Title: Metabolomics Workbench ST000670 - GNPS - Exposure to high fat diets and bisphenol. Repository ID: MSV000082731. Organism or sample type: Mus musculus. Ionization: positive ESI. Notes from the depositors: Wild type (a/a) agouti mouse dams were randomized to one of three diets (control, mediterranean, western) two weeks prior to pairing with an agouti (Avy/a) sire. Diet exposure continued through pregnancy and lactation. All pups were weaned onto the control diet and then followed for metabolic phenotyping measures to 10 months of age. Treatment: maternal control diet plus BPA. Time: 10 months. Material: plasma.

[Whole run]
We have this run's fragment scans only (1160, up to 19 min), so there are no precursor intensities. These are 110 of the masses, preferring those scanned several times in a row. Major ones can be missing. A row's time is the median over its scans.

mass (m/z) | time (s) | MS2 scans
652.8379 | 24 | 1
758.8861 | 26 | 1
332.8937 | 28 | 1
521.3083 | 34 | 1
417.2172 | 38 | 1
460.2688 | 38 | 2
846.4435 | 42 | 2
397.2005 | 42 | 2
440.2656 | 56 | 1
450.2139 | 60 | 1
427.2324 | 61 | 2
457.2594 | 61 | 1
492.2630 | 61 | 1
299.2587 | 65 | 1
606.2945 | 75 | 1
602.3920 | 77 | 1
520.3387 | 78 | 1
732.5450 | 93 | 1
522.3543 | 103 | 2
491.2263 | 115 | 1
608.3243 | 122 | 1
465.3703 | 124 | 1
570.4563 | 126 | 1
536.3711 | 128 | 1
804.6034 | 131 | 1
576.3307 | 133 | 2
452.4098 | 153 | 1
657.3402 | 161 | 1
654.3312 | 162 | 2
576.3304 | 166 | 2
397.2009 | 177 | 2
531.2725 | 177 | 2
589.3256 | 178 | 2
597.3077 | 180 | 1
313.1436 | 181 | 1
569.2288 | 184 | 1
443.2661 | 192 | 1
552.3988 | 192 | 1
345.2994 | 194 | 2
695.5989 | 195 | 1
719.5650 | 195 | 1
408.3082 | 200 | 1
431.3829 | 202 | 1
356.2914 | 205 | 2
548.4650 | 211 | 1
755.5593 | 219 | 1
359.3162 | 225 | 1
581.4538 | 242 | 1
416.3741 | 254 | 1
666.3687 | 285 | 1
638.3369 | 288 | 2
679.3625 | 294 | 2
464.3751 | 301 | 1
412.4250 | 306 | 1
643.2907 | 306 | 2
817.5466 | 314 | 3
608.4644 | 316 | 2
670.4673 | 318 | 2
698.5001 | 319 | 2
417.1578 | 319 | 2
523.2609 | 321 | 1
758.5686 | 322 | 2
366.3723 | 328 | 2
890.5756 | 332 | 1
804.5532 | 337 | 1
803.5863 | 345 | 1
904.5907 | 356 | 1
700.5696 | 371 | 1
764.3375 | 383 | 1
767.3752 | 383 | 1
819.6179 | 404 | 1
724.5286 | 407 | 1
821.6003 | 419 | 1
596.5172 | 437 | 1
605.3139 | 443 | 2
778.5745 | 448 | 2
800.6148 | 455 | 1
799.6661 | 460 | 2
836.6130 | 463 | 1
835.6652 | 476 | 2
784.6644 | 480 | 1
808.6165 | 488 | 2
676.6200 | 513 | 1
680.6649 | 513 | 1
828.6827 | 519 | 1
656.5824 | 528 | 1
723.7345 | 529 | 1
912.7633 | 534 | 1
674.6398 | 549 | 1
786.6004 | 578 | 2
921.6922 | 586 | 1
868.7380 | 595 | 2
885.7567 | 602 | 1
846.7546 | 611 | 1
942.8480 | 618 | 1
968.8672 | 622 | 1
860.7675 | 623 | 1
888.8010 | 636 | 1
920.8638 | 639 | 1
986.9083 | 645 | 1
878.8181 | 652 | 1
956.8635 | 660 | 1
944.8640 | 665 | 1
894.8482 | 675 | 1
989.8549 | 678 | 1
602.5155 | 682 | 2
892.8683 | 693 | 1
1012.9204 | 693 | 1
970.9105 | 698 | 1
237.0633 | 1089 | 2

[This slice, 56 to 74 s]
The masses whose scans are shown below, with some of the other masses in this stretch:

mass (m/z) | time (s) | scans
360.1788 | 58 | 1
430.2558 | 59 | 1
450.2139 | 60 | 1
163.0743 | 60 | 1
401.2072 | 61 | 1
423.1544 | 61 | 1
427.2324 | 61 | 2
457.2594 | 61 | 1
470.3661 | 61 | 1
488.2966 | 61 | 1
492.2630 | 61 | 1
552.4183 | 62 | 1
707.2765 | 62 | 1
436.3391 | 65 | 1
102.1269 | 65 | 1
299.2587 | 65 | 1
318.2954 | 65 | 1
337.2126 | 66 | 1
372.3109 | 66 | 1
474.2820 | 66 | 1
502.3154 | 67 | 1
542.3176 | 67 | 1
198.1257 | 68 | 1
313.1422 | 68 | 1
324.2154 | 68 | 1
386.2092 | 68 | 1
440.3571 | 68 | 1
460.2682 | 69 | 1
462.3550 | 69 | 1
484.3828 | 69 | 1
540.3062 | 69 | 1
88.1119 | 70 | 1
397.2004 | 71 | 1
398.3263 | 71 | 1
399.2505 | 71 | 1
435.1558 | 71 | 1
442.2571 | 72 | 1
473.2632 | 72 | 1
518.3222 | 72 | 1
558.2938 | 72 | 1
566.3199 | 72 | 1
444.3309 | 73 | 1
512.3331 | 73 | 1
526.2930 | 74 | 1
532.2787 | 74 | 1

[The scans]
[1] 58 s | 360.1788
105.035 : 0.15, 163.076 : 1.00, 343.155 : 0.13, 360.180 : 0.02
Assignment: Tentatively Di(propylene glycol) dibenzoate, CC(COCC(C)OC(=O)c1ccccc1)OC(=O)c1ccccc1 or a related isomer (C20H22O5, [M+NH4]+). Estimated probability 0.64.
Peaks:
- 105.035: C7H5O+
- 163.076: C10H11O2+
- 343.155: C20H23O5+ (NH3 lost)
- 360.180: precursor
Structure candidates for C20H22O5 [M+NH4]+, most likely first:
- Di(propylene glycol) dibenzoate, CC(COCC(C)OC(=O)c1ccccc1)OC(=O)c1ccccc1 (29%)
- 2-(2-benzoyloxypropoxy)propyl benzoate, CC(COC(=O)c1ccccc1)OCC(C)OC(=O)c1ccccc1 (10%)
- 2-(1-benzoyloxypropan-2-yloxy)propyl benzoate, CC(COC(=O)c1ccccc1)OC(C)COC(=O)c1ccccc1 (8%)
- 3-(3-benzoyloxypropoxy)propyl benzoate, O=C(OCCCOCCCOC(=O)c1ccccc1)c1ccccc1 (7%)
- other (46%)

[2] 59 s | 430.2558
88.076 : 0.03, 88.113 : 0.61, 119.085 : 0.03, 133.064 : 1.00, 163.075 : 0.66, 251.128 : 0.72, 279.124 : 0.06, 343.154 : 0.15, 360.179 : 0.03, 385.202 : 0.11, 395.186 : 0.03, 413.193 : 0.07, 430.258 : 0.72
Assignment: Fragments with one fitting formula: 88.113 C5H14N+. Formula candidates: C25H36NO5+ 0.17. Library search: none.

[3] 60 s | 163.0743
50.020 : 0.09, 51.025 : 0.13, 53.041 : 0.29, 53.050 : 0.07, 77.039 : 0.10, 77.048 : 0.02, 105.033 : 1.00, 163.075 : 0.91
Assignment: Tentative composition C10H11O2+. Possibly formed in the source. Estimated probability 0.60.
Peaks:
- 77.039: C6H5+ (C4H6O2 lost)
- 105.033: C7H5O+ (C3H6O lost)
- 163.075: precursor

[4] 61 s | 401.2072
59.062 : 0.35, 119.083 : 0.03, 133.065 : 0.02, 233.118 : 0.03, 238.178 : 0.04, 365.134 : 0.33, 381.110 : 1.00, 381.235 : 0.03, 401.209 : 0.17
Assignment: The ion is C22H29N2O5+. This ion alone may not settle the call. Some main peaks are unassigned, so the spectrum may be mixed.

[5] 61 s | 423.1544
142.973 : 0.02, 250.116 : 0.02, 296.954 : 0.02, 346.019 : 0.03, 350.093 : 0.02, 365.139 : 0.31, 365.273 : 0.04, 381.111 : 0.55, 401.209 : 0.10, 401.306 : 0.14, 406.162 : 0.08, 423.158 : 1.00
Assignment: Formula candidates: C23H23N2O6+ 0.24. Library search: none.

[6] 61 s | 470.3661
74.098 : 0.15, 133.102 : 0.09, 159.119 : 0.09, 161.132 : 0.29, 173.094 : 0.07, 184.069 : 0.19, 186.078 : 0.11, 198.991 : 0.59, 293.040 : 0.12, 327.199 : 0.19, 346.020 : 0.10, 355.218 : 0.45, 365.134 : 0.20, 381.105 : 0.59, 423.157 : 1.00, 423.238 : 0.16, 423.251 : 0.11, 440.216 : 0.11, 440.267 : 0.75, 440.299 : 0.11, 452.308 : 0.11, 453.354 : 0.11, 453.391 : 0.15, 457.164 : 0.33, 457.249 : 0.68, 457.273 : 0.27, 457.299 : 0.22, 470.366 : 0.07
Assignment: Fragments with one fitting formula: 133.102 C10H13+, 74.098 C4H12N+. No formula scored well. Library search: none.

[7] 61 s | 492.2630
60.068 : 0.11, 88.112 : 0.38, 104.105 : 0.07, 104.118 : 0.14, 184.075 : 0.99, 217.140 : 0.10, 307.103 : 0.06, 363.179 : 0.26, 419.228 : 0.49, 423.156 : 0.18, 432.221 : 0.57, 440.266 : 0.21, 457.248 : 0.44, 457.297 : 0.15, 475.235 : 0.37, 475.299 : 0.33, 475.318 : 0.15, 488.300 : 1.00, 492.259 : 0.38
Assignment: Losses from the precursor: NH3 to 475.235. Fragments with one fitting formula: 104.118 C4H14N3+, 88.112 C5H14N+. No formula scored well. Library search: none.

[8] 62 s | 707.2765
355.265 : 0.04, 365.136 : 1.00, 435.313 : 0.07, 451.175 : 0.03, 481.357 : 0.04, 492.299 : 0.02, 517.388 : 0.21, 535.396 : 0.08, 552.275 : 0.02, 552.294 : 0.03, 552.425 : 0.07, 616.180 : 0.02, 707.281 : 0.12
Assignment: Appears at about the same time as scan 1, and the two masses fit one molecule, C20H22O5, as [M+NH4]+ there and [2M+Na]+ here. Tentatively Di(propylene glycol) dibenzoate, CC(COCC(C)OC(=O)c1ccccc1)OC(=O)c1ccccc1 or a related isomer (C20H22O5, [2M+Na]+). This ion alone may not settle the call. Estimated probability 0.53.

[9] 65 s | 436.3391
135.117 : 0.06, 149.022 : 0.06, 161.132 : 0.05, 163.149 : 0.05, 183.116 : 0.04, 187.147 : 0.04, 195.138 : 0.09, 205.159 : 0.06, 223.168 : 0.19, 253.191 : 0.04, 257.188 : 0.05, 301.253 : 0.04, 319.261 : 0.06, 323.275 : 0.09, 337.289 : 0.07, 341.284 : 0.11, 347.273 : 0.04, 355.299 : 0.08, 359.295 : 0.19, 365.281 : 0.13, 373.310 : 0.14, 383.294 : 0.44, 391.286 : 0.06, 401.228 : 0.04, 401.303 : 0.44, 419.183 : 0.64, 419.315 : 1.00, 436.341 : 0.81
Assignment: Tentative composition C26H46NO4+. Estimated probability 0.87.
Peaks:
- 135.117: C10H15+
- 149.022: C8H5O3+
- 161.132: C12H17+
- 163.149: C12H19+
- 183.116: C14H15+
- 187.147: C14H19+
- 195.138: C12H19O2+
- 205.159: C14H21O+
- 223.168: C14H23O2+
- 301.253: C21H33O+
- 319.261: C21H35O2+
- 323.275: C24H35+
- 337.289: C25H37+
- 341.284: C24H37O+
- 347.273: C26H35+
- 355.299: C25H39O+
- 359.295: C24H39O2+ (C2H7NO2 lost)
- 365.281: C26H37O+
- 373.310: C25H41O2+ (CH5NO2 lost)
- 383.294: C26H39O2+ (2 H2O + NH3 lost)
- 391.286: C24H39O4+ (C2H7N lost)
- 401.303: C26H41O3+ (H2O + NH3 lost)
- 419.315: C26H43O4+ (NH3 lost)
- 436.341: precursor
Structure candidates for C26H42O4 [M+NH4]+, most likely first:
- CCC1C(=O)C2C3CCC(C(C)CCC(=O)O)C3(C)CCC2C2(C)CCC(O)CC12 (6%)
- CC(=O)OC1CCC2(C)C(CCC3C2CCC2(C)C(C(C)CCC(=O)O)CCC32)C1 (5%)
- other (89%)

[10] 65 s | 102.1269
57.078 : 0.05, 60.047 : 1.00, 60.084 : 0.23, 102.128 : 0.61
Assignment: Tentative composition C6H16N+. Some main peaks are unassigned, so the spectrum may be mixed.

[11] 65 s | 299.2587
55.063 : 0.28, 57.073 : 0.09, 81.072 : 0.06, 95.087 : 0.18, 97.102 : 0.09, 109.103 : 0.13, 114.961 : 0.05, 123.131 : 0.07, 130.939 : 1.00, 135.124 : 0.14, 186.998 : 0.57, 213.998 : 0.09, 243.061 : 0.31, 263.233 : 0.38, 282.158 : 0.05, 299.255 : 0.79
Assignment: Fragments with one fitting formula: 97.102 C7H13+, 95.087 C7H11+. No formula scored well. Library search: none.

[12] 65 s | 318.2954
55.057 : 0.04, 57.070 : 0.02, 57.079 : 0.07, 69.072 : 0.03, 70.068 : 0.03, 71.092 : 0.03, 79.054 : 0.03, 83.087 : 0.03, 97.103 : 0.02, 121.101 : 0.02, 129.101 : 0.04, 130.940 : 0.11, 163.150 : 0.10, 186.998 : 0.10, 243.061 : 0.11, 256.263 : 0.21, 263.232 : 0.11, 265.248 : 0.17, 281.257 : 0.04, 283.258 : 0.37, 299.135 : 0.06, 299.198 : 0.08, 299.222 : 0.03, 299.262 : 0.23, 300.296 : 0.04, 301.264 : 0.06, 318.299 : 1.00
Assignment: Losses from the precursor: H2O + NH3 to 283.258. Fragments with one fitting formula: 83.087 C6H11+. No formula scored well. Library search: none.

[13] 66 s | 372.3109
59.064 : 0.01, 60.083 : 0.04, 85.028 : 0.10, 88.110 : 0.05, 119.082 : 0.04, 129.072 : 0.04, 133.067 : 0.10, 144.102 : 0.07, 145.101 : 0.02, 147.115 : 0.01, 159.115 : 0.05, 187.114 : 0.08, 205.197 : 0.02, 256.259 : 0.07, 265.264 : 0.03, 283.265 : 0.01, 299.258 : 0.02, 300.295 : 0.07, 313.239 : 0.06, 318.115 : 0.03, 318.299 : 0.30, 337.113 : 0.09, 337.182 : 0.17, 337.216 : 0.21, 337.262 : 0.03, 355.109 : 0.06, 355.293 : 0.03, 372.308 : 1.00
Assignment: Tentative composition C21H42NO4+.

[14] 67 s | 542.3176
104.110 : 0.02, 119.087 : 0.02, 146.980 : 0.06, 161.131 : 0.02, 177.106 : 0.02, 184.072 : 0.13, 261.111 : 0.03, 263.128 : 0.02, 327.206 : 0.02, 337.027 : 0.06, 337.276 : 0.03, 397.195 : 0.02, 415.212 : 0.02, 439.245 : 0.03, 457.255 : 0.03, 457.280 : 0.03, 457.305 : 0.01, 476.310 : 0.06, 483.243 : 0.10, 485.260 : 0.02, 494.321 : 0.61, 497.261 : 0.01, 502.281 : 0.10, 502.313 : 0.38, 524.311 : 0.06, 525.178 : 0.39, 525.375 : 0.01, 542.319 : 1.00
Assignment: Tentative composition C26H50NNaO7P+.

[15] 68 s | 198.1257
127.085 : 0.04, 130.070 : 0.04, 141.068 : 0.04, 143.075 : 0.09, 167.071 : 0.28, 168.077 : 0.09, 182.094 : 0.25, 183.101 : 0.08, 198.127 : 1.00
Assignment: Tentative composition C14H16N+. This spectrum alone may not be enough to confirm it.

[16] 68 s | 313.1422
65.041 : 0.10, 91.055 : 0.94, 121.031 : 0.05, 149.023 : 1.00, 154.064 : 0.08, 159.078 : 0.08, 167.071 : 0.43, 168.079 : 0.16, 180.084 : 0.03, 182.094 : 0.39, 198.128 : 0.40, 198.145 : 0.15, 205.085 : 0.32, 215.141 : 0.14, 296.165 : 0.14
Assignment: Likely Benzyl butyl phthalate, CCCCOC(=O)c1ccccc1C(=O)OCc1ccccc1 or a close isomer (C19H20O4, [M+H]+). Estimated probability 0.83.
Peaks:
- 91.055: C7H7+
- 149.023: C8H5O3+
- 167.071: C9H11O3+
- 205.085: C12H13O3+
- 215.141: C15H19O+ (C4H2O3 lost)

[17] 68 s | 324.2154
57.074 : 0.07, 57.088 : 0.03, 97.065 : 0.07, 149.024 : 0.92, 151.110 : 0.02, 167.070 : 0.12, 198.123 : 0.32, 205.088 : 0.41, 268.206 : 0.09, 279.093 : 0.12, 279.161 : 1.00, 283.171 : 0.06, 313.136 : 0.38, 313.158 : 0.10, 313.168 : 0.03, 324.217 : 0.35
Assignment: The ion is C18H30NO4+. Estimated probability 0.98.
Peaks:
- 97.065: C6H9O+
- 149.024: C8H5O3+
- 167.070: C9H11O3+
- 279.161: C16H23O4+ (C2H7N lost)
- 324.217: precursor

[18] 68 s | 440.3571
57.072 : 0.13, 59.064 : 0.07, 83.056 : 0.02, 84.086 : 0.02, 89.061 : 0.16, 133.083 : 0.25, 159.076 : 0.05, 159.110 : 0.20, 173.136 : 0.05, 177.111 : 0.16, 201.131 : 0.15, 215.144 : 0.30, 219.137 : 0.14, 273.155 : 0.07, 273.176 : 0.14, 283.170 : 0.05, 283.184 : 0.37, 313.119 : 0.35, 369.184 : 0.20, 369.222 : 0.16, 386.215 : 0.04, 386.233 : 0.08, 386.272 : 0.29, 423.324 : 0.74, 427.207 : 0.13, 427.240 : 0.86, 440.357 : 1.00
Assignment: Tentative composition C22H50NO7+. This scan alone may not settle the call.

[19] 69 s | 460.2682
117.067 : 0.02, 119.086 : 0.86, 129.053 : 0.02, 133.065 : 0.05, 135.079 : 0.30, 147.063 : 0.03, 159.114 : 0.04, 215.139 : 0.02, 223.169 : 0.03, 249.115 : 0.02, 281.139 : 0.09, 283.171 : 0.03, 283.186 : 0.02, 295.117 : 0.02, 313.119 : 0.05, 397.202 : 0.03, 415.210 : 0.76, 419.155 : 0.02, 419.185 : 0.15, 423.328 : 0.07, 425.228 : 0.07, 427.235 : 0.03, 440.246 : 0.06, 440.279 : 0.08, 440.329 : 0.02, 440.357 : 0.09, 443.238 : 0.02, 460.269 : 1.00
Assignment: Tentative composition C26H38NO6+. Estimated probability 0.59.
Peaks:
- 119.086: C9H11+
- 133.065: C9H9O+
- 135.079: C9H11O+
- 281.139: C15H21O5+
- 415.210: C24H31O6+ (C2H7N lost)
- 460.269: precursor

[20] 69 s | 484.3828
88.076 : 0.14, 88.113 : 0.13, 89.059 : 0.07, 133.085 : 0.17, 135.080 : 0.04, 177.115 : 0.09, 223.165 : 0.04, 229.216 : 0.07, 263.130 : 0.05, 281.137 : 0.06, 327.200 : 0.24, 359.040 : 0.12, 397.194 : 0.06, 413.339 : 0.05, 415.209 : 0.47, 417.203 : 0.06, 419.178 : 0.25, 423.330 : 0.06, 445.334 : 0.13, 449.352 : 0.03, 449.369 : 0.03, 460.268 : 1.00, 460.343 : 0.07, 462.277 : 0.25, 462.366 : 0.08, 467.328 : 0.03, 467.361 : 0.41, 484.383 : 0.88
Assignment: Tentative composition C24H54NO8+. This scan alone may not settle the call.

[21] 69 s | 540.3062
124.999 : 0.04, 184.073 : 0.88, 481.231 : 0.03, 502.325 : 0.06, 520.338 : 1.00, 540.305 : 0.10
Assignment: Tentative composition C26H48NNaO7P+. Some main peaks are unassigned, so the spectrum may be mixed.

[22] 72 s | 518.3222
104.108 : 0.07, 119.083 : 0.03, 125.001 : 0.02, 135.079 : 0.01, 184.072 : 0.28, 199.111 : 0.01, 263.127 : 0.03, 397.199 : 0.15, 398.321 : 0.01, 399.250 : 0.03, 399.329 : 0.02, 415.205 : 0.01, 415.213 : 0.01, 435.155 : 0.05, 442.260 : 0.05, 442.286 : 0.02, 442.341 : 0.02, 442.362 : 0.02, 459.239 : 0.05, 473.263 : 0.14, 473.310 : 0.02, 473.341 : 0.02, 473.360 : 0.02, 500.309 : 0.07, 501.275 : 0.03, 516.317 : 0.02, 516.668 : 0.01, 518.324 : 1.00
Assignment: LPC 18:3, C26H48NO7P, [M+H]+; lysophosphatidylcholine by its class-specific fragments. Double-bond position and branching are not determined.
Peaks:
- 104.108: C5H14NO+
- 125.001: C2H6O4P+
- 135.079: C9H11O+
- 184.072: C5H15NO4P+
- 263.127: C15H19O4+
- 473.263: C24H42O7P+ (C2H7N lost)
- 500.309: C26H47NO6P+ (H2O lost)

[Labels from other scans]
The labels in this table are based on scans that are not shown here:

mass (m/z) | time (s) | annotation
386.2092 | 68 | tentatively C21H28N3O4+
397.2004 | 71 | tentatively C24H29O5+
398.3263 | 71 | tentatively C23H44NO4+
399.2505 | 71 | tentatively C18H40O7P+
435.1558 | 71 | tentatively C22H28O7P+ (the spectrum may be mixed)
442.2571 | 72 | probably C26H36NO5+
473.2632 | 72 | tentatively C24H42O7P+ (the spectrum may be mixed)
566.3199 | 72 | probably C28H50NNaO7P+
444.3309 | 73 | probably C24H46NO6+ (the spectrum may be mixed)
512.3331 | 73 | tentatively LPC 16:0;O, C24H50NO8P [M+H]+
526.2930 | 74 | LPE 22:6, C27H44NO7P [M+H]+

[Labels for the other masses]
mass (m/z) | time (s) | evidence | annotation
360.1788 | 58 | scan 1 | tentatively Di(propylene glycol) dibenzoate or an isomer, C20H22O5 [M+NH4]+, usually a lab contaminant
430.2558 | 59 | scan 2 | unknown
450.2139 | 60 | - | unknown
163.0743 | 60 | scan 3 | tentatively C10H11O2+
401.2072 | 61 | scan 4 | probably C22H29N2O5+ (the spectrum may be mixed)
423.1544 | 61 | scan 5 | unknown
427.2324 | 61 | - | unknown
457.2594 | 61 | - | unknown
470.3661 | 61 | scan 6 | unknown
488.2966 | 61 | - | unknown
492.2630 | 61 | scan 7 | unknown
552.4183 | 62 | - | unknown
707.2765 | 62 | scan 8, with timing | probably [2M+Na]+ of the molecule that gives 360.1788 (tentatively Di(propylene glycol) dibenzoate or an isomer), usually a lab contaminant
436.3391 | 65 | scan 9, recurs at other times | tentatively C26H46NO4+ (perhaps background, or a peak's tail)
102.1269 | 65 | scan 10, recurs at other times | tentatively C6H16N+ (the spectrum may be mixed) (perhaps background, or a peak's tail)
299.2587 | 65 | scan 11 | unknown
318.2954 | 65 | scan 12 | unknown
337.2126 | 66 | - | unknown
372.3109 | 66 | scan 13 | tentatively C21H42NO4+
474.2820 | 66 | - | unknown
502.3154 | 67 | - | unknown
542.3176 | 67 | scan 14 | tentatively C26H50NNaO7P+
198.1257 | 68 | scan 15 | tentatively C14H16N+
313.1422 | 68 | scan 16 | likely Benzyl butyl phthalate or an isomer, C19H20O4 [M+H]+, usually a lab contaminant
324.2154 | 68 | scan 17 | C18H30NO4+
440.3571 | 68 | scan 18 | tentatively C22H50NO7+
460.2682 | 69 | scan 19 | tentatively C26H38NO6+
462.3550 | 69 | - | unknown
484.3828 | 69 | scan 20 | tentatively C24H54NO8+
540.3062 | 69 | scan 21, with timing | probably [M+Na]+ of the molecule that gives 518.3222 (LPC 18:3)
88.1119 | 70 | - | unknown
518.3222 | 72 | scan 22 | LPC 18:3, C26H48NO7P [M+H]+
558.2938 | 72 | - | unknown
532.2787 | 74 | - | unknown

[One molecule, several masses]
- At 58 s, 2 masses probably come from one molecule, tentatively Di(propylene glycol) dibenzoate or an isomer (C20H22O5), usually a lab contaminant: 360.1788 [M+NH4]+ and 707.2765 [2M+Na]+.
- At 72 s, 2 masses probably come from one molecule, LPC 18:3 (C26H48NO7P): 518.3222 [M+H]+ and 540.3062 [M+Na]+.